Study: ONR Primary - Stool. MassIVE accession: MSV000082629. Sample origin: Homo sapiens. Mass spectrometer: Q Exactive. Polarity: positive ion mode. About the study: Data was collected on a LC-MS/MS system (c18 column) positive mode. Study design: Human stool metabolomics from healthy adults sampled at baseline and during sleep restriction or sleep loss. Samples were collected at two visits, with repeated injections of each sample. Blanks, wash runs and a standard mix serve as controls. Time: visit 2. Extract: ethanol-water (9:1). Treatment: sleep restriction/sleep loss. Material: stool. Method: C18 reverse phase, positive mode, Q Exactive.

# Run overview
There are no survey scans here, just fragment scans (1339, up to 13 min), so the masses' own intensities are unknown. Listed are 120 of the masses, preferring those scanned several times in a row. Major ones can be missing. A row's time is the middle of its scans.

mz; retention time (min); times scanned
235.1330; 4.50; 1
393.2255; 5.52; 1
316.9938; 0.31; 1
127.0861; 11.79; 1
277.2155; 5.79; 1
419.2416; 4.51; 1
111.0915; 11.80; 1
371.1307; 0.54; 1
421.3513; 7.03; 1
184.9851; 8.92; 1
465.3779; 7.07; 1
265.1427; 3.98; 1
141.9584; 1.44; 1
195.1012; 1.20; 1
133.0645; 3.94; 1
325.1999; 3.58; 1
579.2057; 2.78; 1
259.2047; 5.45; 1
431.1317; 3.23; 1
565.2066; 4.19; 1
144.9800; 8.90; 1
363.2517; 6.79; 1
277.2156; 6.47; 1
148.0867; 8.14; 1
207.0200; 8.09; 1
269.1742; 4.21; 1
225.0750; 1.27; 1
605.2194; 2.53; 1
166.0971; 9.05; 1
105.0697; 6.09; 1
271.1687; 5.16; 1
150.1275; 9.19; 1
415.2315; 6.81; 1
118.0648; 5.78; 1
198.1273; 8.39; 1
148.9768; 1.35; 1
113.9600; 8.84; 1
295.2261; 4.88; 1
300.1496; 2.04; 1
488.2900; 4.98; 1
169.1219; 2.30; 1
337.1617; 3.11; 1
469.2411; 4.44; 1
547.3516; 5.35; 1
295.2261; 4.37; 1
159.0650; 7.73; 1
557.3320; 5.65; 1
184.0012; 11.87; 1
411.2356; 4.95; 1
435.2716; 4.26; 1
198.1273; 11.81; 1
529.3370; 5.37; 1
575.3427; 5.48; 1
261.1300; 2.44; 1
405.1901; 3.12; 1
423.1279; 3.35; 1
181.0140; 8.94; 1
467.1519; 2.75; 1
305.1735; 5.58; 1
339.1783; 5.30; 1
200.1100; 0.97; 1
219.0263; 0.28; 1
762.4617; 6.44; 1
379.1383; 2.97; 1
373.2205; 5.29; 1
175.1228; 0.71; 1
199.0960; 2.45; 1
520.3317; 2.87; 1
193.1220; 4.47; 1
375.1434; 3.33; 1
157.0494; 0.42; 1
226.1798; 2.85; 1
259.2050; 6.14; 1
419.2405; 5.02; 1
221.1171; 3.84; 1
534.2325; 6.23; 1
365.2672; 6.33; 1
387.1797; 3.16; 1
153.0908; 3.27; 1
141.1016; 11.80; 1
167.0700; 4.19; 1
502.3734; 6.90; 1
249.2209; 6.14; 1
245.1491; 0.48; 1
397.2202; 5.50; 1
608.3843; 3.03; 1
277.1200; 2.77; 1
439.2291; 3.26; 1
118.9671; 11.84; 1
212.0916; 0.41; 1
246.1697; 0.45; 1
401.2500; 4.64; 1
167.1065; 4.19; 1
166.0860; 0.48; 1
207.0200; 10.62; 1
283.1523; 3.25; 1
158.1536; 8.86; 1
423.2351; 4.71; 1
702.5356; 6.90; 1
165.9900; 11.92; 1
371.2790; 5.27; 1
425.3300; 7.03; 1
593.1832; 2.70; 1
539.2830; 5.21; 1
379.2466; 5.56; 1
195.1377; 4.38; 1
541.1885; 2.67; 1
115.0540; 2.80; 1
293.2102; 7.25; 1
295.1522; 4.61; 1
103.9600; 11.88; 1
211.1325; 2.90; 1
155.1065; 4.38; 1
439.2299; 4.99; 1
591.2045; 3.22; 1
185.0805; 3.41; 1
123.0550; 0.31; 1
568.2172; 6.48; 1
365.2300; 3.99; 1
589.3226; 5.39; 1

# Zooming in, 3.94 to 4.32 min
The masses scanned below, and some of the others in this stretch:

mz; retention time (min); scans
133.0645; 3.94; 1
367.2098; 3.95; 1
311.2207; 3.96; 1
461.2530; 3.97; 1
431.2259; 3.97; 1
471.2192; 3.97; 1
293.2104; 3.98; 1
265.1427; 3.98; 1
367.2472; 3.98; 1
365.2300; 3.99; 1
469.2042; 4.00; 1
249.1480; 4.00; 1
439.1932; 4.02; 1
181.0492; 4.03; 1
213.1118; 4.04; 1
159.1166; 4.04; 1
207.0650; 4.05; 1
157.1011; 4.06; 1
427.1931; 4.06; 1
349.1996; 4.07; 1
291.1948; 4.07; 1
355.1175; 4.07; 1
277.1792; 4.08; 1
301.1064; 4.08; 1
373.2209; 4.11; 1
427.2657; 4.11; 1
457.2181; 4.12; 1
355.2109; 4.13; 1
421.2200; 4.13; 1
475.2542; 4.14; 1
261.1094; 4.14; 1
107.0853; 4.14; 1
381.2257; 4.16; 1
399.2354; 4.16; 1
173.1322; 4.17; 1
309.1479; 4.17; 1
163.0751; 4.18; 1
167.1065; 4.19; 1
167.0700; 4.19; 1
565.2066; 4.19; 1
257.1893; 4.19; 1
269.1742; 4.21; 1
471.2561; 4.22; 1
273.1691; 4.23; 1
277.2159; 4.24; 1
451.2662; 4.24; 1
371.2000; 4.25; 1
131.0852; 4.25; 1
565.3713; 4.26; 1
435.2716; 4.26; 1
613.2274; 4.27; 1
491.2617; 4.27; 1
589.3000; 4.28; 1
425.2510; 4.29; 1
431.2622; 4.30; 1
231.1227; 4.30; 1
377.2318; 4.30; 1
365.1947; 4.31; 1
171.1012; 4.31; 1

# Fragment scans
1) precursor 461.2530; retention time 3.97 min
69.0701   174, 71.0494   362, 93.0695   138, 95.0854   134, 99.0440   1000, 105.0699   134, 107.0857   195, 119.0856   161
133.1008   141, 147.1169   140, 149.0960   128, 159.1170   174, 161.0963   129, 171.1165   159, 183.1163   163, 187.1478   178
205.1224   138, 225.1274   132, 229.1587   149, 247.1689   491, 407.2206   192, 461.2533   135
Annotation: Likely formula C26H36O7 ([M+H]+, ion C26H37O7+). (p = 0.75).
Assigned peaks: 461.2533 C26H37O7+ (precursor); 407.2206 C26H31O4+; 247.1689 C16H23O2+; 229.1587 C16H21O+; 225.1274 C16H17O+; 205.1224 C13H17O2+; 187.1478 C14H19+; 183.1163 C14H15+; 171.1165 C13H15+; 161.0963 C11H13O+; 159.1170 C12H15+; 149.0960 C10H13O+; 147.1169 C11H15+; 133.1008 C10H13+; 119.0856 C9H11+; 107.0857 C8H11+; 105.0699 C8H9+; 99.0440 C5H7O2+; 95.0854 C7H11+; 93.0695 C7H9+; 71.0494 C4H7O+; 69.0701 C5H9+

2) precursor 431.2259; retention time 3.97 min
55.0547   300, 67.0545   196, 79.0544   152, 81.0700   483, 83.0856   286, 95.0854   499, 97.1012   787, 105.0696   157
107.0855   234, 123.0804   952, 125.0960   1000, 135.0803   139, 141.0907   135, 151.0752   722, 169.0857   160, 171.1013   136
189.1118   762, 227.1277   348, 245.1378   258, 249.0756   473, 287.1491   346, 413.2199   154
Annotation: Ion formula probably C21H35O9+.
Assigned peaks: 287.1491 C14H23O6+; 245.1378 C12H21O5+; 227.1277 C12H19O4+; 189.1118 C9H17O4+; 171.1013 C9H15O3+; 169.0857 C9H13O3+; 151.0752 C9H11O2+; 141.0907 C8H13O2+; 135.0803 C9H11O+; 125.0960 C8H13O+; 123.0804 C8H11O+; 107.0855 C8H11+; 105.0696 C8H9+; 97.1012 C7H13+; 95.0854 C7H11+; 83.0856 C6H11+; 81.0700 C6H9+; 79.0544 C6H7+; 67.0545 C5H7+; 55.0547 C4H7+

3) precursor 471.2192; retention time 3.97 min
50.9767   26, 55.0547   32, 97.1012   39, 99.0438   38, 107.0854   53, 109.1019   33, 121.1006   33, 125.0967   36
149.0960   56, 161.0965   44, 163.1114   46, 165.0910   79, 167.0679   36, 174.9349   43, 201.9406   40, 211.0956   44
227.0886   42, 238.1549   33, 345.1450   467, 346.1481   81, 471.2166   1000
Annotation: Small ions: 165.0910 C10H13O2+, 163.1114 C11H15O+, 149.0960 C10H13O+, 121.1006 C9H13+, 107.0854 C8H11+, 99.0438 C5H7O2+, 97.1012 C7H13+, 55.0547 C4H7+.

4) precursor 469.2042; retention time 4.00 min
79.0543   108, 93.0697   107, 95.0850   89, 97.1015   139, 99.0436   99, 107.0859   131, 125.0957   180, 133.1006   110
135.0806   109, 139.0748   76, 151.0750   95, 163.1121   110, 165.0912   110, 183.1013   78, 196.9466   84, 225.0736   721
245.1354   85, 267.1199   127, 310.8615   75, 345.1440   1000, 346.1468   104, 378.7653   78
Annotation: Small ions: 165.0912 C10H13O2+, 163.1121 C11H15O+, 135.0806 C9H11O+, 133.1006 C10H13+, 125.0957 C8H13O+, 107.0859 C8H11+, 99.0436 C5H7O2+, 97.1015 C7H13+, 95.0850 C7H11+, 93.0697 C7H9+, 79.0543 C6H7+.

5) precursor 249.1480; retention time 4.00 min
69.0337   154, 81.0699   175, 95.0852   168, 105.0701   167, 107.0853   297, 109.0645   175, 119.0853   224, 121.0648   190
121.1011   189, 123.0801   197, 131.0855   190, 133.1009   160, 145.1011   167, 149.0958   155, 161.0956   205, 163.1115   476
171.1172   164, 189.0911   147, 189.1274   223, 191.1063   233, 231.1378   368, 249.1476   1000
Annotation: Ion formula C15H21O3+; adduct and structure open. This scan alone may not settle the call. (p = 0.98).
Assigned peaks: 249.1476 C15H21O3+ (precursor); 231.1378 C15H19O2+; 191.1063 C12H15O2+; 189.1274 C13H17O+; 189.0911 C12H13O2+; 171.1172 C13H15+; 163.1115 C11H15O+; 161.0956 C11H13O+; 149.0958 C10H13O+; 145.1011 C11H13+; 133.1009 C10H13+; 131.0855 C10H11+; 123.0801 C8H11O+; 121.1011 C9H13+; 121.0648 C8H9O+; 119.0853 C9H11+; 109.0645 C7H9O+; 107.0853 C8H11+; 105.0701 C8H9+; 95.0852 C7H11+; 81.0699 C6H9+; 69.0337 C4H5O+

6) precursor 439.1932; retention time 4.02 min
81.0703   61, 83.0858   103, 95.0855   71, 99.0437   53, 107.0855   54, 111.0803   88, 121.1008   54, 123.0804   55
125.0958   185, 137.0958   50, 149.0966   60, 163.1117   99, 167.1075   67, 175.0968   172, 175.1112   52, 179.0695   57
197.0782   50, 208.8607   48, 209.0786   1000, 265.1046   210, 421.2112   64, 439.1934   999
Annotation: Likely formula C20H32O9 ([M+Na]+, ion C20H32NaO9+). (p = 0.90).
Assigned peaks: 439.1934 C20H32NaO9+ (precursor); 265.1046 C12H18NaO5+; 209.0786 C9H14NaO4+; 197.0782 C8H14NaO4+; 179.0695 C10H11O3+; 175.1112 C12H15O+; 175.0968 C8H15O4+; 167.1075 C10H15O2+; 163.1117 C11H15O+; 149.0966 C10H13O+; 137.0958 C9H13O+; 125.0958 C8H13O+; 123.0804 C8H11O+; 121.1008 C9H13+; 111.0803 C7H11O+; 107.0855 C8H11+; 99.0437 C5H7O2+; 95.0855 C7H11+; 83.0858 C6H11+; 81.0703 C6H9+

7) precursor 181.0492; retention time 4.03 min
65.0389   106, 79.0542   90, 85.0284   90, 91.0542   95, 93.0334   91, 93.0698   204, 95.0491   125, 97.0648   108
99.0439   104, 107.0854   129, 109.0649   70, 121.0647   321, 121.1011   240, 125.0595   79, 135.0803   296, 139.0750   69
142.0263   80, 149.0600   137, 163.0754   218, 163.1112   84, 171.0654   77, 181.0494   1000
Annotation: Likely Syringic acid, COc1cc(C(=O)O)cc(OC)c1O or a close isomer (C9H10O5, [M+H-H2O]+). (p = 0.81).
Ranked candidates for C9H10O5 [M+H-H2O]+: 25% Syringic acid, COc1cc(C(=O)O)cc(OC)c1O; 4% 3-Hydroxy-4,5-dimethoxybenzoic acid, COc1cc(C(=O)O)cc(O)c1OC; 71% none of these
Assigned peaks: 181.0494 C9H9O4+ (precursor); 142.0263 C6H6O4+•; 125.0595 C7H9O2+; 109.0649 C7H9O+; 99.0439 C5H7O2+; 97.0648 C6H9O+; 95.0491 C6H7O+; 93.0698 C7H9+; 93.0334 C6H5O+; 91.0542 C7H7+; 85.0284 C4H5O2+; 79.0542 C6H7+; 65.0389 C5H5+

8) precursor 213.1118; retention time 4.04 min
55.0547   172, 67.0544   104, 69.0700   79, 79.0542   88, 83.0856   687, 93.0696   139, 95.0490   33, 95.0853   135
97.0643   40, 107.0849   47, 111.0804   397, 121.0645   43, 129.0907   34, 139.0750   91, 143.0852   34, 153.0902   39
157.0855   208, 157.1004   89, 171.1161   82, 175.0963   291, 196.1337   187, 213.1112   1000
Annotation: Likely formula C11H16O4 ([M+H]+, ion C11H17O4+). (p = 0.75).
Ranked candidates: 29% 8-oxo-8-prop-2-ynoxyoctanoic acid, C#CCOC(=O)CCCCCCC(=O)O as [M+H]+; 7% 8-(oxiran-2-ylmethoxy)-8-oxooctanoic acid, O=C(O)CCCCCCC(=O)OCC1CO1 as [M+H-H2O]+; 64% none of these
Assigned peaks: 213.1112 C11H17O4+ (precursor); 175.0963 C8H15O4+; 157.0855 C8H13O3+; 153.0902 C9H13O2+; 139.0750 C8H11O2+; 129.0907 C7H13O2+; 121.0645 C8H9O+; 111.0804 C7H11O+; 107.0849 C8H11+; 97.0643 C6H9O+; 95.0853 C7H11+; 95.0490 C6H7O+; 93.0696 C7H9+; 83.0856 C6H11+; 79.0542 C6H7+; 69.0700 C5H9+; 67.0544 C5H7+; 55.0547 C4H7+

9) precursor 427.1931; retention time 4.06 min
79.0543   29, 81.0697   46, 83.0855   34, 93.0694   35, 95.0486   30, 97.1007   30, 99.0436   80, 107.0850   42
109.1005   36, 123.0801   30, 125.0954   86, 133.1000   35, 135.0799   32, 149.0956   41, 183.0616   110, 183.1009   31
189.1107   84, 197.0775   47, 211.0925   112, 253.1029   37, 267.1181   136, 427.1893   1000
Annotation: Small ions: 149.0956 C10H13O+, 123.0801 C8H11O+, 109.1005 C8H13+, 107.0850 C8H11+, 99.0436 C5H7O2+, 97.1007 C7H13+, 93.0694 C7H9+, 83.0855 C6H11+, 81.0697 C6H9+, 79.0543 C6H7+.

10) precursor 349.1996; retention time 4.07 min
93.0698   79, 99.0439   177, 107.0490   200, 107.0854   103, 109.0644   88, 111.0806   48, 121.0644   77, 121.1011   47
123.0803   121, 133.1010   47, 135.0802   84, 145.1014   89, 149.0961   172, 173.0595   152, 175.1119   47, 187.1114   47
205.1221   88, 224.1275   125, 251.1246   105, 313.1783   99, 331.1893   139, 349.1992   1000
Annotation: Ion formula probably C20H29O5+. This scan alone may not settle the call. (p = 0.78).
Assigned peaks: 349.1992 C20H29O5+ (precursor); 331.1893 C20H27O4+; 313.1783 C20H25O3+; 205.1221 C13H17O2+; 187.1114 C13H15O+; 175.1119 C12H15O+; 173.0595 C11H9O2+; 149.0961 C10H13O+; 145.1014 C11H13+; 135.0802 C9H11O+; 133.1010 C10H13+; 123.0803 C8H11O+; 121.1011 C9H13+; 121.0644 C8H9O+; 111.0806 C7H11O+; 109.0644 C7H9O+; 107.0854 C8H11+; 107.0490 C7H7O+; 99.0439 C5H7O2+; 93.0698 C7H9+

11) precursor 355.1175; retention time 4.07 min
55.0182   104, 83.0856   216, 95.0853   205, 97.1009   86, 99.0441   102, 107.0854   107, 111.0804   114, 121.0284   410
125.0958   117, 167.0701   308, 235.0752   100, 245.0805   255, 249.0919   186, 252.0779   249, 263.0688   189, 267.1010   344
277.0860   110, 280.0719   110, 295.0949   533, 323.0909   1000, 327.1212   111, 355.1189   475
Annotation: Likely formula C20H18O6 ([M+H]+, ion C20H19O6+). (p = 0.75).
Assigned peaks: 355.1189 C20H19O6+ (precursor); 327.1212 C19H19O5+; 323.0909 C19H15O5+; 280.0719 C17H12O4+•; 277.0860 C18H13O3+; 267.1010 C17H15O3+; 252.0779 C16H12O3+•; 245.0805 C14H13O4+; 235.0752 C16H11O2+; 167.0701 C9H11O3+; 125.0958 C8H13O+; 121.0284 C7H5O2+; 111.0804 C7H11O+; 107.0854 C8H11+; 99.0441 C5H7O2+; 95.0853 C7H11+; 83.0856 C6H11+; 55.0182 C3H3O+

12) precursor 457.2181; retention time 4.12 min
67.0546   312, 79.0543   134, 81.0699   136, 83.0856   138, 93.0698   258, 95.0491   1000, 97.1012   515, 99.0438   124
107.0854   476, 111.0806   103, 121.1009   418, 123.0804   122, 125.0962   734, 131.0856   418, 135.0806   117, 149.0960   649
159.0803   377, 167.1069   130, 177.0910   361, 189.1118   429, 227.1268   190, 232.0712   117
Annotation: Formula candidates: C19H38O10P+, score 0.54; C21H33N2O9+, score 0.08. The first would be C19H37O10P as [M+H]+. Under C19H38O10P+: assigned ions: 227.1268 C12H19O4+, 189.1118 C9H17O4+, 177.0910 C11H13O2+, 167.1069 C10H15O2+, 159.0803 C11H11O+, 149.0960 C10H13O+, 135.0806 C9H11O+, 131.0856 C10H11+, 125.0962 C8H13O+, 123.0804 C8H11O+, 121.1009 C9H13+, 111.0806 C7H11O+, 107.0854 C8H11+, 99.0438 C5H7O2+, 97.1012 C7H13+, 95.0491 C6H7O+, 93.0698 C7H9+, 83.0856 C6H11+, 81.0699 C6H9+, 79.0543 C6H7+, 67.0546 C5H7+.

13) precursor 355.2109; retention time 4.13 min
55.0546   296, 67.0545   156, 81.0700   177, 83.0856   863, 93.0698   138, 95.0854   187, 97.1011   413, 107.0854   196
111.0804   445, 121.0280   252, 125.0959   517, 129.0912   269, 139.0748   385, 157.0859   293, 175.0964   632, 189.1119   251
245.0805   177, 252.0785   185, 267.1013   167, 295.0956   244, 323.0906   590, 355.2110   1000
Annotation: Ion formula probably C19H31O6+. (p = 0.88).
Assigned peaks: 355.2110 C19H31O6+ (precursor); 189.1119 C9H17O4+; 175.0964 C8H15O4+; 157.0859 C8H13O3+; 139.0748 C8H11O2+; 129.0912 C7H13O2+; 125.0959 C8H13O+; 121.0280 C7H5O2+; 111.0804 C7H11O+; 107.0854 C8H11+; 97.1011 C7H13+; 95.0854 C7H11+; 93.0698 C7H9+; 83.0856 C6H11+; 81.0700 C6H9+; 67.0545 C5H7+; 55.0546 C4H7+

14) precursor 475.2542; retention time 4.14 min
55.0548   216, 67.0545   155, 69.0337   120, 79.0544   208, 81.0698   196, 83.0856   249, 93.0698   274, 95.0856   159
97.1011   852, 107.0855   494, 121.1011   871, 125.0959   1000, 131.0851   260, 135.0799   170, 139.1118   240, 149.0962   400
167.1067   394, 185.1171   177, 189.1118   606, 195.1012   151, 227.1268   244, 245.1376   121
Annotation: Formula candidates: C23H39O10+, score 0.33; C24H35N4O6+, score 0.17. Small ions: 167.1067 C10H15O2+, 149.0962 C10H13O+, 139.1118 C9H15O+, 135.0799 C9H11O+, 131.0851 C10H11+, 125.0959 C8H13O+, 121.1011 C9H13+, 107.0855 C8H11+, 97.1011 C7H13+, 95.0856 C7H11+, 93.0698 C7H9+, 83.0856 C6H11+, 81.0698 C6H9+, 79.0544 C6H7+, 69.0337 C4H5O+, 67.0545 C5H7+, 55.0548 C4H7+.

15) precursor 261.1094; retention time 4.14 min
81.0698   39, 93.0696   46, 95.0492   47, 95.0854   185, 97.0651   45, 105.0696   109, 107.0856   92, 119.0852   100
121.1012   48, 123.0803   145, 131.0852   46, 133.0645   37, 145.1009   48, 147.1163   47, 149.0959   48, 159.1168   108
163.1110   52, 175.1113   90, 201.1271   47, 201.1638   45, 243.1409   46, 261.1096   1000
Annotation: Ion formula probably C13H18NaO4+. (p = 0.57).
Assigned peaks: 261.1096 C13H18NaO4+ (precursor); 175.1113 C12H15O+; 163.1110 C11H15O+; 159.1168 C12H15+; 149.0959 C10H13O+; 147.1163 C11H15+; 145.1009 C11H13+; 133.0645 C9H9O+; 131.0852 C10H11+; 123.0803 C8H11O+; 121.1012 C9H13+; 119.0852 C9H11+; 107.0856 C8H11+; 105.0696 C8H9+; 97.0651 C6H9O+; 95.0854 C7H11+; 95.0492 C6H7O+; 93.0696 C7H9+; 81.0698 C6H9+

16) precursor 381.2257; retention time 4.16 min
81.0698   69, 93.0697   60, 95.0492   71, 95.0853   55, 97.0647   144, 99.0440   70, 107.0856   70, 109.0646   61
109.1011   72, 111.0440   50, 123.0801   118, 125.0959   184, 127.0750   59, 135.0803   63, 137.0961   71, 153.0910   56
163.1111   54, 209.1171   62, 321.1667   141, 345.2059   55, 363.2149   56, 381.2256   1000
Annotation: Ion formula probably C21H33O6+. (p = 0.68).
Assigned peaks: 381.2256 C21H33O6+ (precursor); 363.2149 C21H31O5+; 345.2059 C21H29O4+; 209.1171 C12H17O3+; 163.1111 C11H15O+; 153.0910 C9H13O2+; 137.0961 C9H13O+; 135.0803 C9H11O+; 127.0750 C7H11O2+; 125.0959 C8H13O+; 123.0801 C8H11O+; 111.0440 C6H7O2+; 109.1011 C8H13+; 109.0646 C7H9O+; 107.0856 C8H11+; 99.0440 C5H7O2+; 97.0647 C6H9O+; 95.0853 C7H11+; 95.0492 C6H7O+; 93.0697 C7H9+; 81.0698 C6H9+

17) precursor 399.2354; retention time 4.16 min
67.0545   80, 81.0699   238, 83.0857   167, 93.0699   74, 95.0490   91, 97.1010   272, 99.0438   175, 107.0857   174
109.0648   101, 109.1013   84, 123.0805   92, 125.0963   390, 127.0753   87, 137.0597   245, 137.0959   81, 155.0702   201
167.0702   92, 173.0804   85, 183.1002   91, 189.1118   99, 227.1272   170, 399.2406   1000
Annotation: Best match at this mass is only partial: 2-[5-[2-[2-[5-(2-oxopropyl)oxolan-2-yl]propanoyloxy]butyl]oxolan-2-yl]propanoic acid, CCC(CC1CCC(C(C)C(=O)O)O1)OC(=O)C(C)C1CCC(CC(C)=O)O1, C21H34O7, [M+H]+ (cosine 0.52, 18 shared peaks). Small ions: 155.0702 C8H11O3+, 137.0959 C9H13O+, 137.0597 C8H9O2+, 127.0753 C7H11O2+, 125.0963 C8H13O+, 123.0805 C8H11O+, 109.1013 C8H13+, 109.0648 C7H9O+, 107.0857 C8H11+, 99.0438 C5H7O2+, 97.1010 C7H13+, 95.0490 C6H7O+, 93.0699 C7H9+, 83.0857 C6H11+, 81.0699 C6H9+, 67.0545 C5H7+.

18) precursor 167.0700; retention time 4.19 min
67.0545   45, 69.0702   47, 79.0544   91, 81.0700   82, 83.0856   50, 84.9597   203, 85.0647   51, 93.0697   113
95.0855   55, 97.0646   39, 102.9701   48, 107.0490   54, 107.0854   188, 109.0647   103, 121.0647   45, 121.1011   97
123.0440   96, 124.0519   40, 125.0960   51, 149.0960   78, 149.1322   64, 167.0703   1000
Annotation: Ion formula C9H11O3+; adduct and structure open. (p = 0.99).
Ranked candidates: 6% COc1cc(CO)cc(OC)c1O as [M+H-H2O]+; 4% 2,4-Dimethoxybenzaldehyde, COc1ccc(C=O)c(OC)c1 as [M+H]+; 90% none of these
Assigned peaks: 167.0703 C9H11O3+ (precursor); 124.0519 C7H8O2+•; 123.0440 C7H7O2+; 121.0647 C8H9O+; 109.0647 C7H9O+; 107.0490 C7H7O+; 97.0646 C6H9O+; 95.0855 C7H11+; 93.0697 C7H9+; 85.0647 C5H9O+; 83.0856 C6H11+; 81.0700 C6H9+; 79.0544 C6H7+; 69.0702 C5H9+; 67.0545 C5H7+

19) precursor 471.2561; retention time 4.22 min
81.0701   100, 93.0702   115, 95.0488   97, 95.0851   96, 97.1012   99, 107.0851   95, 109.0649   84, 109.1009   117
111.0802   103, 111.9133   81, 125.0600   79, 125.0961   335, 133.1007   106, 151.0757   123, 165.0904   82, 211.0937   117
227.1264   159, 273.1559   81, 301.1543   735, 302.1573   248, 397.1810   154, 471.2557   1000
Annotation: Ion formula probably C20H35N6O7+. This spectrum alone may not be enough to confirm it. (p = 0.57).
Assigned peaks: 471.2557 C20H35N6O7+ (precursor); 301.1543 C17H21N2O3+; 273.1559 C11H21N4O4+; 227.1264 C10H17N3O3+•; 211.0937 C7H11N6O2+; 165.0904 C10H13O2+; 151.0757 C9H11O2+; 133.1007 C10H13+; 125.0961 C8H13O+; 125.0600 C7H9O2+; 111.0802 C7H11O+; 109.1009 C8H13+; 109.0649 C7H9O+; 107.0851 C8H11+; 97.1012 C7H13+; 95.0851 C7H11+; 95.0488 C6H7O+; 93.0702 C7H9+; 81.0701 C6H9+

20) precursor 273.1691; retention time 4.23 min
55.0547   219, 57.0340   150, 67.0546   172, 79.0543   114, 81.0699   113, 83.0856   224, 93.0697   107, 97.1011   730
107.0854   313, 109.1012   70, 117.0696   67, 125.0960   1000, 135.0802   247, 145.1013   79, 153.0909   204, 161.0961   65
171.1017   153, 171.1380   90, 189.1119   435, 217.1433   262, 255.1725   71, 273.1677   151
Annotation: Likely formula C14H24O5 ([M+H]+, ion C14H25O5+). (p = 0.82).
Assigned peaks: 273.1677 C14H25O5+ (precursor); 217.1433 C11H21O4+; 189.1119 C9H17O4+; 171.1380 C10H19O2+; 171.1017 C9H15O3+; 161.0961 C11H13O+; 153.0909 C9H13O2+; 145.1013 C11H13+; 135.0802 C9H11O+; 125.0960 C8H13O+; 117.0696 C9H9+; 109.1012 C8H13+; 107.0854 C8H11+; 97.1011 C7H13+; 93.0697 C7H9+; 83.0856 C6H11+; 81.0699 C6H9+; 79.0543 C6H7+; 67.0546 C5H7+; 57.0340 C3H5O+; 55.0547 C4H7+

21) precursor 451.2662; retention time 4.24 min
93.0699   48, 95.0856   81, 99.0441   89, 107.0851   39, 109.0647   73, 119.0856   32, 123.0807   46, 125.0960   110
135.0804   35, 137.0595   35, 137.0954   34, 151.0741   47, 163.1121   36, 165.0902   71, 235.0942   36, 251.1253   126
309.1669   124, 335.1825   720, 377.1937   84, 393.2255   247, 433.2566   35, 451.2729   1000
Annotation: Formula candidates: C23H40NaO7+, score 0.31. Small ions: 125.0960 C8H13O+, 123.0807 C8H11O+, 109.0647 C7H9O+, 107.0851 C8H11+, 99.0441 C5H7O2+, 95.0856 C7H11+, 93.0699 C7H9+.

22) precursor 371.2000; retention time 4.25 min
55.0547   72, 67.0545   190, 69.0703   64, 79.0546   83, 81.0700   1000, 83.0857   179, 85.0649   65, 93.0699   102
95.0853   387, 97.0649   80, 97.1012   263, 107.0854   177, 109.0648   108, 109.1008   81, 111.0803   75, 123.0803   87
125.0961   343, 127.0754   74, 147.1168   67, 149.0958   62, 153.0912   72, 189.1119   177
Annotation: Formula candidates: C26H27O2+, score 0.87; C18H31N2O4S+, score 0.08. Under C26H27O2+: peaks explained: 153.0912 C9H13O2+, 149.0958 C10H13O+, 147.1168 C11H15+, 127.0754 C7H11O2+, 125.0961 C8H13O+, 123.0803 C8H11O+, 111.0803 C7H11O+, 109.1008 C8H13+, 109.0648 C7H9O+, 107.0854 C8H11+, 97.1012 C7H13+, 97.0649 C6H9O+, 95.0853 C7H11+, 93.0699 C7H9+, 85.0649 C5H9O+, 83.0857 C6H11+, 81.0700 C6H9+, 79.0546 C6H7+, 69.0703 C5H9+, 67.0545 C5H7+, 55.0547 C4H7+.

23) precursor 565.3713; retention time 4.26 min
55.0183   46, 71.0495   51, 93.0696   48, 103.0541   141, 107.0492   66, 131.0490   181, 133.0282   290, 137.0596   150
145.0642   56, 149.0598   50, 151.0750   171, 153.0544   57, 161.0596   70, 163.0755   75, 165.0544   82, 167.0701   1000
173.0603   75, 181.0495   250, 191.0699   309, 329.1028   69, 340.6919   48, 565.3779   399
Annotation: Formula candidates: C32H53O8+, score 0.49. Small ions: 153.0544 C8H9O3+, 107.0492 C7H7O+, 103.0541 C8H7+, 71.0495 C4H7O+.

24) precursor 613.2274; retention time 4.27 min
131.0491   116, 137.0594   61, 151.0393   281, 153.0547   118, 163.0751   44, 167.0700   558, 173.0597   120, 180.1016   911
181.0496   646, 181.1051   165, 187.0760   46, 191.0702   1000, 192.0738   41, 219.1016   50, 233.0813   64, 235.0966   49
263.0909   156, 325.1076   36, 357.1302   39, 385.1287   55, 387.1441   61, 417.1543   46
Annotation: Likely formula C32H36O12 ([M+H]+, ion C32H37O12+). (p = 0.84).
Assigned peaks: 417.1543 C22H25O8+; 387.1441 C21H23O7+; 385.1287 C21H21O7+; 263.0909 C14H15O5+; 235.0966 C13H15O4+; 233.0813 C13H13O4+; 219.1016 C13H15O3+; 191.0702 C11H11O3+; 187.0760 C12H11O2+; 181.0496 C9H9O4+; 173.0597 C11H9O2+; 167.0700 C9H11O3+; 163.0751 C10H11O2+; 153.0547 C8H9O3+; 151.0393 C8H7O3+; 137.0594 C8H9O2+; 131.0491 C9H7O+

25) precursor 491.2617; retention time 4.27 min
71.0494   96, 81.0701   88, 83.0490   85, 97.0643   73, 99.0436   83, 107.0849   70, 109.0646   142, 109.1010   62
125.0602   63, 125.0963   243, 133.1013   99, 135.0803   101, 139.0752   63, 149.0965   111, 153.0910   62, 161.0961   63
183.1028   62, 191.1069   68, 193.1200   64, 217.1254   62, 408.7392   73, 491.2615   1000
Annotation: Formula candidates: C27H39O8+, score 0.19. Small ions: 153.0910 C9H13O2+, 149.0965 C10H13O+, 135.0803 C9H11O+, 133.1013 C10H13+, 125.0963 C8H13O+, 125.0602 C7H9O2+, 109.1010 C8H13+, 109.0646 C7H9O+, 107.0849 C8H11+, 99.0436 C5H7O2+, 97.0643 C6H9O+, 83.0490 C5H7O+, 81.0701 C6H9+, 71.0494 C4H7O+.

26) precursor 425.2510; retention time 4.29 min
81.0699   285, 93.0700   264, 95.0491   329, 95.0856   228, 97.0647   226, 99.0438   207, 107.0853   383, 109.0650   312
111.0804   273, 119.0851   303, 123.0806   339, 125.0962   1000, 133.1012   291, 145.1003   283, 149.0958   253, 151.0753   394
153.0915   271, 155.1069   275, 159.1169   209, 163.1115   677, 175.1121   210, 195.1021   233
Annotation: Formula candidates: C23H37O7+, score 0.15. Small ions: 163.1115 C11H15O+, 159.1169 C12H15+, 155.1069 C9H15O2+, 149.0958 C10H13O+, 133.1012 C10H13+, 125.0962 C8H13O+, 123.0806 C8H11O+, 119.0851 C9H11+, 111.0804 C7H11O+, 109.0650 C7H9O+, 107.0853 C8H11+, 99.0438 C5H7O2+, 97.0647 C6H9O+, 95.0856 C7H11+, 95.0491 C6H7O+, 93.0700 C7H9+, 81.0699 C6H9+.

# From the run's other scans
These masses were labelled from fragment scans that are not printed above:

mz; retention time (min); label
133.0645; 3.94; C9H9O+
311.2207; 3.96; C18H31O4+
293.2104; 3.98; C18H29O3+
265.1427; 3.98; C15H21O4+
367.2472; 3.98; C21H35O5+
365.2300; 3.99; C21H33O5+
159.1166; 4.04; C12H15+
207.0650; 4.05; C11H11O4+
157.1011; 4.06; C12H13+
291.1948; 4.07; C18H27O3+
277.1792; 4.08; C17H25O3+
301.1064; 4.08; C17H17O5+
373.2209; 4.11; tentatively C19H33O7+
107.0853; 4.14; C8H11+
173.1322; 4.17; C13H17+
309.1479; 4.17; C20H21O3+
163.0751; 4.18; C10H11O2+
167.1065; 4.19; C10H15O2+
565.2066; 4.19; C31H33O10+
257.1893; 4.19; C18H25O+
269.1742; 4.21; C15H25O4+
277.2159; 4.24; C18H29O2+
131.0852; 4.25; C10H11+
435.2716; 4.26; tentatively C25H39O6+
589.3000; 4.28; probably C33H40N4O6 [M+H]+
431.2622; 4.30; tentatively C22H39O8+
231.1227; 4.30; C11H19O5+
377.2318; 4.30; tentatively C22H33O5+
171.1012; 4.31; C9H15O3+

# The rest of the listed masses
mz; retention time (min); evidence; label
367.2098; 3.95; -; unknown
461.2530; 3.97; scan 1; probably C26H36O7 [M+H]+
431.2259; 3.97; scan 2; tentatively C21H35O9+
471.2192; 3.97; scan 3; unknown
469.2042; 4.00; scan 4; unknown
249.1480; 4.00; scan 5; probably C15H21O3+
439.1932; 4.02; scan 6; probably C20H32O9 [M+Na]+
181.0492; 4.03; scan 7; likely Syringic acid or an isomer, C9H10O5 [M+H-H2O]+
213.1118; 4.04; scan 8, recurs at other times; probably C11H16O4 [M+H]+ (perhaps background, or a peak's tail)
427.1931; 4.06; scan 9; unknown
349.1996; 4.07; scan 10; tentatively C20H29O5+
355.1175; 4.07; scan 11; probably C20H18O6 [M+H]+
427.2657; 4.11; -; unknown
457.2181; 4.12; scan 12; unknown
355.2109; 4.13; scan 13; tentatively C19H31O6+
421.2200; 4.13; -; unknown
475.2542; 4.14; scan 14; unknown
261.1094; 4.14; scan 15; tentatively C13H18NaO4+
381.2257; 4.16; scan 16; tentatively C21H33O6+
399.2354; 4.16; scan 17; unknown
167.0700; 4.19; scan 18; C9H11O3+
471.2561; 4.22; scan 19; tentatively C20H35N6O7+
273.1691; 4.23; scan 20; probably C14H24O5 [M+H]+
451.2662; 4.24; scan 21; unknown
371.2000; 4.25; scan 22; unknown
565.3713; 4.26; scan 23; unknown
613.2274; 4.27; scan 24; probably C32H36O12 [M+H]+
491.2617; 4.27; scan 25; unknown
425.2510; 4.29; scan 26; unknown
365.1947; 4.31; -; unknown